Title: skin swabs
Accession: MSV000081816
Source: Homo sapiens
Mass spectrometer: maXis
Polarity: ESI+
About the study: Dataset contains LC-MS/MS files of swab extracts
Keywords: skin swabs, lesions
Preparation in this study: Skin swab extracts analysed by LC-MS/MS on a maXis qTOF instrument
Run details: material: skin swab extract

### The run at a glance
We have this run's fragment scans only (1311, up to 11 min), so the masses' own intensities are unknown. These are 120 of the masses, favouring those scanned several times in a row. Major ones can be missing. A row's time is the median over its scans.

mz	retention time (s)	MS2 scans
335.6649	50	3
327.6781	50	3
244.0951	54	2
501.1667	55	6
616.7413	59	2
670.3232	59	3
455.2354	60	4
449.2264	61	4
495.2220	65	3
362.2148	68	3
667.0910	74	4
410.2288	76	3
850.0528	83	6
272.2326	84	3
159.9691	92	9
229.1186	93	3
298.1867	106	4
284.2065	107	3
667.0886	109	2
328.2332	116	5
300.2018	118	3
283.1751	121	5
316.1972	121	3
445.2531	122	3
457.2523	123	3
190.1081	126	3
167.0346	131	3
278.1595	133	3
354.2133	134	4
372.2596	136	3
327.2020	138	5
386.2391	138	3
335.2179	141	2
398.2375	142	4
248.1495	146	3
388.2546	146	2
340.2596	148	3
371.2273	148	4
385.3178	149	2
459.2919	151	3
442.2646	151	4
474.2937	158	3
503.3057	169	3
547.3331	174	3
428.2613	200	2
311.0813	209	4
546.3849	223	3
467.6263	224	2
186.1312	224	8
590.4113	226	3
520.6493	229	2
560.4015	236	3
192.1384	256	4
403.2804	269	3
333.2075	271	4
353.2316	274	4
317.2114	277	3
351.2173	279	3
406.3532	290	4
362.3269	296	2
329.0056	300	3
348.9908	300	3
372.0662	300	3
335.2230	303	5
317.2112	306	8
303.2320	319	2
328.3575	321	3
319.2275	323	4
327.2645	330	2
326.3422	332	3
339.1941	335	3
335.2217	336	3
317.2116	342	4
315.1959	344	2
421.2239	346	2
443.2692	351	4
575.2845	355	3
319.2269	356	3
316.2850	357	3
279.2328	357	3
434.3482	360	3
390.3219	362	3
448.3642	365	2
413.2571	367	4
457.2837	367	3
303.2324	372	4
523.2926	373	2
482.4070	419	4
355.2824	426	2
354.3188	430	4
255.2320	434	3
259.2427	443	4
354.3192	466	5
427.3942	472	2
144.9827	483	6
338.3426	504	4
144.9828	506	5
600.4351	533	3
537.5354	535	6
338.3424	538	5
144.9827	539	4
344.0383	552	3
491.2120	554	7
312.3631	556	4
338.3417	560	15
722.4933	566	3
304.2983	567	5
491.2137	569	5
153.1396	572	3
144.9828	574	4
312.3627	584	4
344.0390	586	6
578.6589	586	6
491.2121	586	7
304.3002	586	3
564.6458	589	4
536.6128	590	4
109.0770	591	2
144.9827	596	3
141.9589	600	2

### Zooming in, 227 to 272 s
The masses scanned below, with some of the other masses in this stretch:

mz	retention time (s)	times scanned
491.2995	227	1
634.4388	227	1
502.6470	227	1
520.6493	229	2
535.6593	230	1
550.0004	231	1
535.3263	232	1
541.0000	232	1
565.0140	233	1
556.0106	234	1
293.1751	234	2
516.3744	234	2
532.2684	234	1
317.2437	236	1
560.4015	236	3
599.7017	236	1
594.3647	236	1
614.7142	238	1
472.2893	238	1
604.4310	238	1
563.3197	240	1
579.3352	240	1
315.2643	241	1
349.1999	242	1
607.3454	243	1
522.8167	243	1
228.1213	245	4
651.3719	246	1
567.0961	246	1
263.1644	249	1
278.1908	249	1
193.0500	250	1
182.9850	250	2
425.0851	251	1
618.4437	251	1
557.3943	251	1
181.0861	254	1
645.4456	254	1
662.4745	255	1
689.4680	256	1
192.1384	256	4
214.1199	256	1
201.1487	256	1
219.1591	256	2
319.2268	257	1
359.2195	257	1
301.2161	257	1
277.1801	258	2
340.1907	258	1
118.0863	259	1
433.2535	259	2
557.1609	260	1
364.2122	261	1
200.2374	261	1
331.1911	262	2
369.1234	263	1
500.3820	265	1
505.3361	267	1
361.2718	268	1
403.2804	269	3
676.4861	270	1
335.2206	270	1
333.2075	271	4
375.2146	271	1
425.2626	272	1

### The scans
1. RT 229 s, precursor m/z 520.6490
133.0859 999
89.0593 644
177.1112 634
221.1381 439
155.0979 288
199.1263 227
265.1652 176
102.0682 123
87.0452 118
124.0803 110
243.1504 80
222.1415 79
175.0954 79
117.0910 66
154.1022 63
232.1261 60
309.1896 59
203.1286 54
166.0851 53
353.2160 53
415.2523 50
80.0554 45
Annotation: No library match. Formula: undetermined. Fragments with one fitting formula: 89.0593 C4H9O2+, 87.0452 C4H7O2+.

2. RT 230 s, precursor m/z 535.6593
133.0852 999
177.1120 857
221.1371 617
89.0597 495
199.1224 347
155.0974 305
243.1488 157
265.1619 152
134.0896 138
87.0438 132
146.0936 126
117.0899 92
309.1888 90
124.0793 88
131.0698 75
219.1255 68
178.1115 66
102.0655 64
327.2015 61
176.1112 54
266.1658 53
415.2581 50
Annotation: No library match. Formula: undetermined. Fragments with one fitting formula: 89.0597 C4H9O2+, 87.0438 C4H7O2+.

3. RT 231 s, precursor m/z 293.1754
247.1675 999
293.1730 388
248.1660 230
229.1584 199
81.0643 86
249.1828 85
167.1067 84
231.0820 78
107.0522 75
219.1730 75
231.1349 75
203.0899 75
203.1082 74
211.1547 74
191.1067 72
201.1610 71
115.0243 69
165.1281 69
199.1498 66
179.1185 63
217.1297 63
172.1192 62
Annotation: Ion formula probably C17H25O4+. Estimated probability 0.86.
Peaks:
- 293.1730: precursor
- 249.1828: C16H25O2+ (loss of CO2)
- 247.1675: C16H23O2+ (loss of CH2O2)
- 231.1349: C15H19O2+ (loss of C2H6O2)
- 229.1584: C16H21O+ (loss of CH2O2 + H2O)
- 219.1730: C15H23O+ (loss of C2H2O3)
- 203.1082: C13H15O2+ (loss of C4H10O2)
- 199.1498: C15H19+ (loss of C2H6O4)
- 191.1067: C12H15O2+
- 167.1067: C10H15O2+
- 165.1281: C11H17O+

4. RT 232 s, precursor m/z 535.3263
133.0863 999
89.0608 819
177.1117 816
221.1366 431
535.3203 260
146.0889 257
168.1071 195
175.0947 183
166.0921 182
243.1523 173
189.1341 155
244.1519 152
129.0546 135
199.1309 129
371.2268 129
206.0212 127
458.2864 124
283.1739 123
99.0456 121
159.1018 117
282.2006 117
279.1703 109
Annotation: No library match. Formula: undetermined. Fragments with one fitting formula: 99.0456 C5H7O2+, 89.0608 C4H9O2+.

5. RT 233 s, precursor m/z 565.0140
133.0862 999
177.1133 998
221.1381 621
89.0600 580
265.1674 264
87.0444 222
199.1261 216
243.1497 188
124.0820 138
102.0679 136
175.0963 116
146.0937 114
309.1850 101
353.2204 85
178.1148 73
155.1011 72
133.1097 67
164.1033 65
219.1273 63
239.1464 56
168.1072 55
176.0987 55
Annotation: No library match. Formula: undetermined. Fragments with one fitting formula: 89.0600 C4H9O2+, 87.0444 C4H7O2+.

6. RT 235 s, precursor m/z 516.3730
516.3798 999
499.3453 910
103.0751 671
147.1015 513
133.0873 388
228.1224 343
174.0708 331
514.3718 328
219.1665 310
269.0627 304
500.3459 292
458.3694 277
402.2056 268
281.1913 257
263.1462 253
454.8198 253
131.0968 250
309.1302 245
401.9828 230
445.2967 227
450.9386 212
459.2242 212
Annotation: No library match. Formula: undetermined. Mass differences fit NH3 to 499.3453.

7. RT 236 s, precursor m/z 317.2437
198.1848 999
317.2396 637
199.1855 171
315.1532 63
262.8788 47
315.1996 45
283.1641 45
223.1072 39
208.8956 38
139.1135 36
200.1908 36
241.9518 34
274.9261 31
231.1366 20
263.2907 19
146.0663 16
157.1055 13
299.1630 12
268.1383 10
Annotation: Ion formula probably C16H33N2O4+. This scan alone may not settle the call. Estimated probability 0.80.
Peaks:
- 317.2396: precursor
- 198.1848: C12H24NO+

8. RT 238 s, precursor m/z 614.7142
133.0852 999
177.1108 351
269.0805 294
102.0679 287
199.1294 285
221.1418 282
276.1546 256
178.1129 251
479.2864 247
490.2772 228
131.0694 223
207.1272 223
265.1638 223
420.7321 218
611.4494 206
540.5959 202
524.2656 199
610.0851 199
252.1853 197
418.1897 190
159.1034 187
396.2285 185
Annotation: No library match. Formula: undetermined.

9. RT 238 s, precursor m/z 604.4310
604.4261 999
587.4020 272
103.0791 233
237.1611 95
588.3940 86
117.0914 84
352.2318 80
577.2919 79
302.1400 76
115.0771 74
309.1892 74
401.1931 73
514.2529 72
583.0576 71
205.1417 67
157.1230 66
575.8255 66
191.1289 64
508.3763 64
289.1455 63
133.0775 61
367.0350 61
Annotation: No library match. Formula: undetermined. Mass differences fit NH3 to 587.4020.

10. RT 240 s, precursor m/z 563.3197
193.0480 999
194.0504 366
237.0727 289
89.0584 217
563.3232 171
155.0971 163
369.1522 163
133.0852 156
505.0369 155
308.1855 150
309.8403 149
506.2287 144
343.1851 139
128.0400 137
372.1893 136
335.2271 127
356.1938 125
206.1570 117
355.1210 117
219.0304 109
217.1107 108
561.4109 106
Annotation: Ion formula probably C24H51O14+. This scan alone may not settle the call.

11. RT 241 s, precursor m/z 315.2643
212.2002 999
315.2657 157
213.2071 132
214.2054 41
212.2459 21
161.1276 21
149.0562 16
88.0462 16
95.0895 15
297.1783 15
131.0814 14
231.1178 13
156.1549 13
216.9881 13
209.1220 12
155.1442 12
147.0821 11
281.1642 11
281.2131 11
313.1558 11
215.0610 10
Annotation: Tentatively 2-[3-(decanoylamino)propyl-dimethylazaniumyl]acetate, CCCCCCCCCC(=O)NCCC[N+](C)(C)CC(=O)[O-] (C17H34N2O3, [M+H]+). Estimated probability 0.52.
Structure candidates for C17H34N2O3 [M+H]+, most likely first:
- 52% 2-[3-(decanoylamino)propyl-dimethylazaniumyl]acetate, CCCCCCCCCC(=O)NCCC[N+](C)(C)CC(=O)[O-]
- 48% other
Peaks:
- 315.2657: precursor
- 212.2002: C13H26NO+

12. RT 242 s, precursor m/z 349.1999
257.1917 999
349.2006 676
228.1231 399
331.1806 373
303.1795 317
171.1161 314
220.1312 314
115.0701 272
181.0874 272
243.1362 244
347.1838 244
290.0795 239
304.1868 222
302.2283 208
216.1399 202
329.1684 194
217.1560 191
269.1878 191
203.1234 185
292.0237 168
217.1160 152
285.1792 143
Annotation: Ion formula probably C20H29O5+.

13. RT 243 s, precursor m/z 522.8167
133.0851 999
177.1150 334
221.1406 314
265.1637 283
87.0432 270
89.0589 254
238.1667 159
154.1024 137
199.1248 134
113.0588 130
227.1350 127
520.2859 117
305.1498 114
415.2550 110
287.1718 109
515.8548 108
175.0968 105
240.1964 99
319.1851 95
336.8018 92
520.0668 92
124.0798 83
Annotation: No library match. Formula: undetermined. Fragments with one fitting formula: 89.0589 C4H9O2+, 87.0432 C4H7O2+.

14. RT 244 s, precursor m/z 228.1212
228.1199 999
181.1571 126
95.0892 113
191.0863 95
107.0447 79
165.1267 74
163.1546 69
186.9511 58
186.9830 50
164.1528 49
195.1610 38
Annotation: Ion formula C9H19NNaO4+; adduct and structure open. This ion alone may not settle the call.

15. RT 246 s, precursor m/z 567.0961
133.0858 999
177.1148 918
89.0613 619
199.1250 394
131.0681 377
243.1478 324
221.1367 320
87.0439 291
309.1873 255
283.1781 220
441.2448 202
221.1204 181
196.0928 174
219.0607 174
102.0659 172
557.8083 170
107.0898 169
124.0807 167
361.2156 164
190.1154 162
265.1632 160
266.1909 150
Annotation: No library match. Formula: undetermined. Fragments with one fitting formula: 89.0613 C4H9O2+, 87.0439 C4H7O2+.

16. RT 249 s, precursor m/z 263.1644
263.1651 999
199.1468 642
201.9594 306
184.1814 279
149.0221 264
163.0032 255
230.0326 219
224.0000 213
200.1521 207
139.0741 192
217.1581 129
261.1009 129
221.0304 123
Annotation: Ion formula probably C16H23O3+.

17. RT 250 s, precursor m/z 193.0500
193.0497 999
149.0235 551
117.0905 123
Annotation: Ion formula C10H9O4+; adduct and structure open. This scan alone may not settle the call. Estimated probability 0.93.
Peaks:
- 193.0497: precursor
- 149.0235: C8H5O3+ (loss of C2H4O)

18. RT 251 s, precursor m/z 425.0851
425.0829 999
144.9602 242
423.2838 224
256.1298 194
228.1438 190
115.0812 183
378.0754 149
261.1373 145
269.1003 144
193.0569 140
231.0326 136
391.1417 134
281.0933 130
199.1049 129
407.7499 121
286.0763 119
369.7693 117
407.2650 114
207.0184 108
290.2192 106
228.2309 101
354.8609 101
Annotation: Ion formula C20H18NaO9+; adduct and structure open. This ion alone may not settle the call. Some main peaks are unassigned, so the spectrum may be mixed.

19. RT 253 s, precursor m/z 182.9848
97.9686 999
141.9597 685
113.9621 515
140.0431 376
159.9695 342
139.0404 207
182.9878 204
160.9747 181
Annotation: Reads as inorganic or metal-containing ion. Estimated probability 0.80.

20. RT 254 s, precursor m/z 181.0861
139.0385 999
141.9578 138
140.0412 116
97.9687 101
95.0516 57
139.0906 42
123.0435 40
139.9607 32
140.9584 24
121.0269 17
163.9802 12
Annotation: Tentatively Propylparaben, CCCOC(=O)c1ccc(O)cc1 (C10H12O3, [M+H]+). Estimated probability 0.52. Class: Benzene and substituted derivatives. This scan alone may not settle the call.
Structure candidates for C10H12O3 [M+H]+, most likely first:
- 52% Propylparaben, CCCOC(=O)c1ccc(O)cc1
- 30% Isopropylparaben, CC(C)OC(=O)c1ccc(O)cc1
- 3% 4-Isopropoxybenzoic acid, CC(C)Oc1ccc(C(=O)O)cc1
- 15% other
Peaks:
- 139.0385: C7H7O3+ (loss of C3H6)

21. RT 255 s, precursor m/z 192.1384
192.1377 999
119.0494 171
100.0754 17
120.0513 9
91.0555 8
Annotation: C12H17NO, seen as [M+H]+; assigned to DEET, CCN(CC)C(=O)c1cccc(C)c1. Estimated probability 0.93. Class: Benzene and substituted derivatives.
Structure candidates for C12H17NO [M+H]+, most likely first:
- 93% DEET, CCN(CC)C(=O)c1cccc(C)c1
- 7% other
Peaks:
- 192.1377: precursor
- 119.0494: C8H7O+ (loss of C4H11N)
- 100.0754: C5H10NO+ (loss of C7H8)
- 91.0555: C7H7+

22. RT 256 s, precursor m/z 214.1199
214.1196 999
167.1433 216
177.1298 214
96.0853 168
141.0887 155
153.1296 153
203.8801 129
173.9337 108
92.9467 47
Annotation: Elutes with scan 21, and the two masses fit one molecule, C12H17NO, as [M+H]+ there and [M+Na]+ here. So this ion is probably C12H17NNaO+.

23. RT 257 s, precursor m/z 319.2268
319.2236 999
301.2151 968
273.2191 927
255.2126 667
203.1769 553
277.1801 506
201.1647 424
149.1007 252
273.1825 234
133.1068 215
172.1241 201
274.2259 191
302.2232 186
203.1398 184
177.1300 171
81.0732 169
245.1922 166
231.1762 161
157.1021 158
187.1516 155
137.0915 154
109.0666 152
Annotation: Ion formula C20H31O3+; adduct and structure open. Estimated probability 0.98.
Peaks:
- 319.2236: precursor
- 301.2151: C20H29O2+ (loss of H2O)
- 277.1801: C17H25O3+ (loss of C3H6)
- 273.2191: C19H29O+ (loss of CH2O2)
- 273.1825: C18H25O2+ (loss of C2H6O)
- 255.2126: C19H27+ (loss of CH2O2 + H2O)
- 245.1922: C17H25O+ (loss of C3H6O2)
- 231.1762: C16H23O+ (loss of C4H8O2)
- 203.1769: C15H23+
- 201.1647: C15H21+
- 157.1021: C12H13+

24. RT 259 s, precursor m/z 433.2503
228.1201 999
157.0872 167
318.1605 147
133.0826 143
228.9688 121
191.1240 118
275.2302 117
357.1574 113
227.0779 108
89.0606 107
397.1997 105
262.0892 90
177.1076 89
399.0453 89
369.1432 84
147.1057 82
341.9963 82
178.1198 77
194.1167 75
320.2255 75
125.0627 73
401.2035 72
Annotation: Tentatively Dexpanthenol, CC(C)(CO)C(O)C(=O)NCCCO (C9H19NO4, [2M+Na]+). This ion alone may not settle the call. Estimated probability 0.63.
Peaks:
- 275.2302: C14H31N2O3+
- 262.0892: C8H17NNaO7+
- 178.1198: C9H17NNaO+
- 157.0872: C8H13O3+
- 89.0606: C4H9O2+

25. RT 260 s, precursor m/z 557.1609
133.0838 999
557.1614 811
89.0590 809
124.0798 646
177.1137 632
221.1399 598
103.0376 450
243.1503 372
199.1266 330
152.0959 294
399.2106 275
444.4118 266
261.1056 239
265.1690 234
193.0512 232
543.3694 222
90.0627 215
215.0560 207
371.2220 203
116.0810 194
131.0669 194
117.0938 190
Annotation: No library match. Formula: undetermined. Fragments with one fitting formula: 103.0376 C4H7O3+, 89.0590 C4H9O2+.

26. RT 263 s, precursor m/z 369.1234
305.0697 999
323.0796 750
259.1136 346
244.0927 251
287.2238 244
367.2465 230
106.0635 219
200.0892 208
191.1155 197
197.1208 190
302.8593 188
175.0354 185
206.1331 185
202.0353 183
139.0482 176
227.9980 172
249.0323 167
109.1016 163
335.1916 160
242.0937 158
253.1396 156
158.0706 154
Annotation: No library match. Formula: undetermined. Mass differences fit C2H6O to 323.0796. Fragments with one fitting formula: 109.1016 C8H13+.

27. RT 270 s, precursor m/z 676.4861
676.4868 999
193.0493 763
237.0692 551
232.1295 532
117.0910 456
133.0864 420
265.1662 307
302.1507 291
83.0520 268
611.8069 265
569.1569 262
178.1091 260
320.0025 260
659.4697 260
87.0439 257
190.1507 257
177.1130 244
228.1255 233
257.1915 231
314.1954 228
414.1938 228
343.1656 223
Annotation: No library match. Formula candidates: C36H71NO8P+ 0.10. Fragments with one fitting formula: 87.0439 C4H7O2+.

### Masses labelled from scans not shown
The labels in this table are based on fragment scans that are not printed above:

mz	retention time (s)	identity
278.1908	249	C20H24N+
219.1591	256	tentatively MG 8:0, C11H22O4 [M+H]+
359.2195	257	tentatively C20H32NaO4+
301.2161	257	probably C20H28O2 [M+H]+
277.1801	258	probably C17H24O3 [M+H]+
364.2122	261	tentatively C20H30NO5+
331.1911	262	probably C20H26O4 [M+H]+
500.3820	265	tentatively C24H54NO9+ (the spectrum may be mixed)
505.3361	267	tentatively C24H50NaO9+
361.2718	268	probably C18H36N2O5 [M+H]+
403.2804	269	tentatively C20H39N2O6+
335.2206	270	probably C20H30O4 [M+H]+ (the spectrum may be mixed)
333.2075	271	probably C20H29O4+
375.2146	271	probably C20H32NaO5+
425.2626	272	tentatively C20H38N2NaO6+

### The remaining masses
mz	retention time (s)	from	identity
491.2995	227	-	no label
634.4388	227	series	likely an ethoxylated polymer, in a series with steps of C2H4O
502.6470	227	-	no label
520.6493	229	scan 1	no label
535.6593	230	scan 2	no label
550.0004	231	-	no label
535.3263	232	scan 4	no label
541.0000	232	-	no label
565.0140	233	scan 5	no label
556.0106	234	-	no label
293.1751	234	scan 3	tentatively C17H25O4+
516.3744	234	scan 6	no label
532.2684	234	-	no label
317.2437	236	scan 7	tentatively C16H33N2O4+
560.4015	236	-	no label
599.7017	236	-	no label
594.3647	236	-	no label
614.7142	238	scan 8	no label
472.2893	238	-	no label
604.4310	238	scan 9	no label
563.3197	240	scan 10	tentatively C24H51O14+
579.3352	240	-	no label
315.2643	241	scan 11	tentatively 2-[3-(decanoylamino)propyl-dimethylazaniumyl]acetate, C17H34N2O3 [M+H]+, usually a lab contaminant
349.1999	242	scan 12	tentatively C20H29O5+
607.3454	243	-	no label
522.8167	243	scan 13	no label
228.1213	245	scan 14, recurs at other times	probably C9H19NNaO4+ (perhaps background, or a peak's tail)
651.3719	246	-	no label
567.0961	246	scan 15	no label
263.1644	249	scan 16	tentatively C16H23O3+
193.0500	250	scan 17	probably C10H9O4+
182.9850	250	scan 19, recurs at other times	probably an inorganic or metal-containing ion (perhaps background, or a peak's tail)
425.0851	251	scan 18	probably C20H18NaO9+ (the spectrum may be mixed)
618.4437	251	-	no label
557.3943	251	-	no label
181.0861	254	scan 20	tentatively Propylparaben, C10H12O3 [M+H]+
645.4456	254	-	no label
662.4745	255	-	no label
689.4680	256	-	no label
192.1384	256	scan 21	DEET, C12H17NO [M+H]+
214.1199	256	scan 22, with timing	probably [M+Na]+ of the molecule that gives 192.1384 (DEET)
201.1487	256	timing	probably [M+H-H2O]+ of the molecule that gives 219.1591 (tentatively MG 8:0)
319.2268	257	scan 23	C20H31O3+
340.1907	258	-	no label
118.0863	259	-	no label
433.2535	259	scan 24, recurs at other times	tentatively Dexpanthenol, C9H19NO4 [2M+Na]+ (perhaps background, or a peak's tail)
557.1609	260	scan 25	no label
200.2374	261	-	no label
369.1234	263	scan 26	no label
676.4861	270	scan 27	no label

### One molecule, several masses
- At 256 s, 2 masses probably come from one molecule, DEET (C12H17NO): 192.1384 [M+H]+ and 214.1199 [M+Na]+.
- At 256 s, 2 masses probably come from one molecule, tentatively MG 8:0 (C11H22O4): 219.1591 [M+H]+ and 201.1487 [M+H-H2O]+.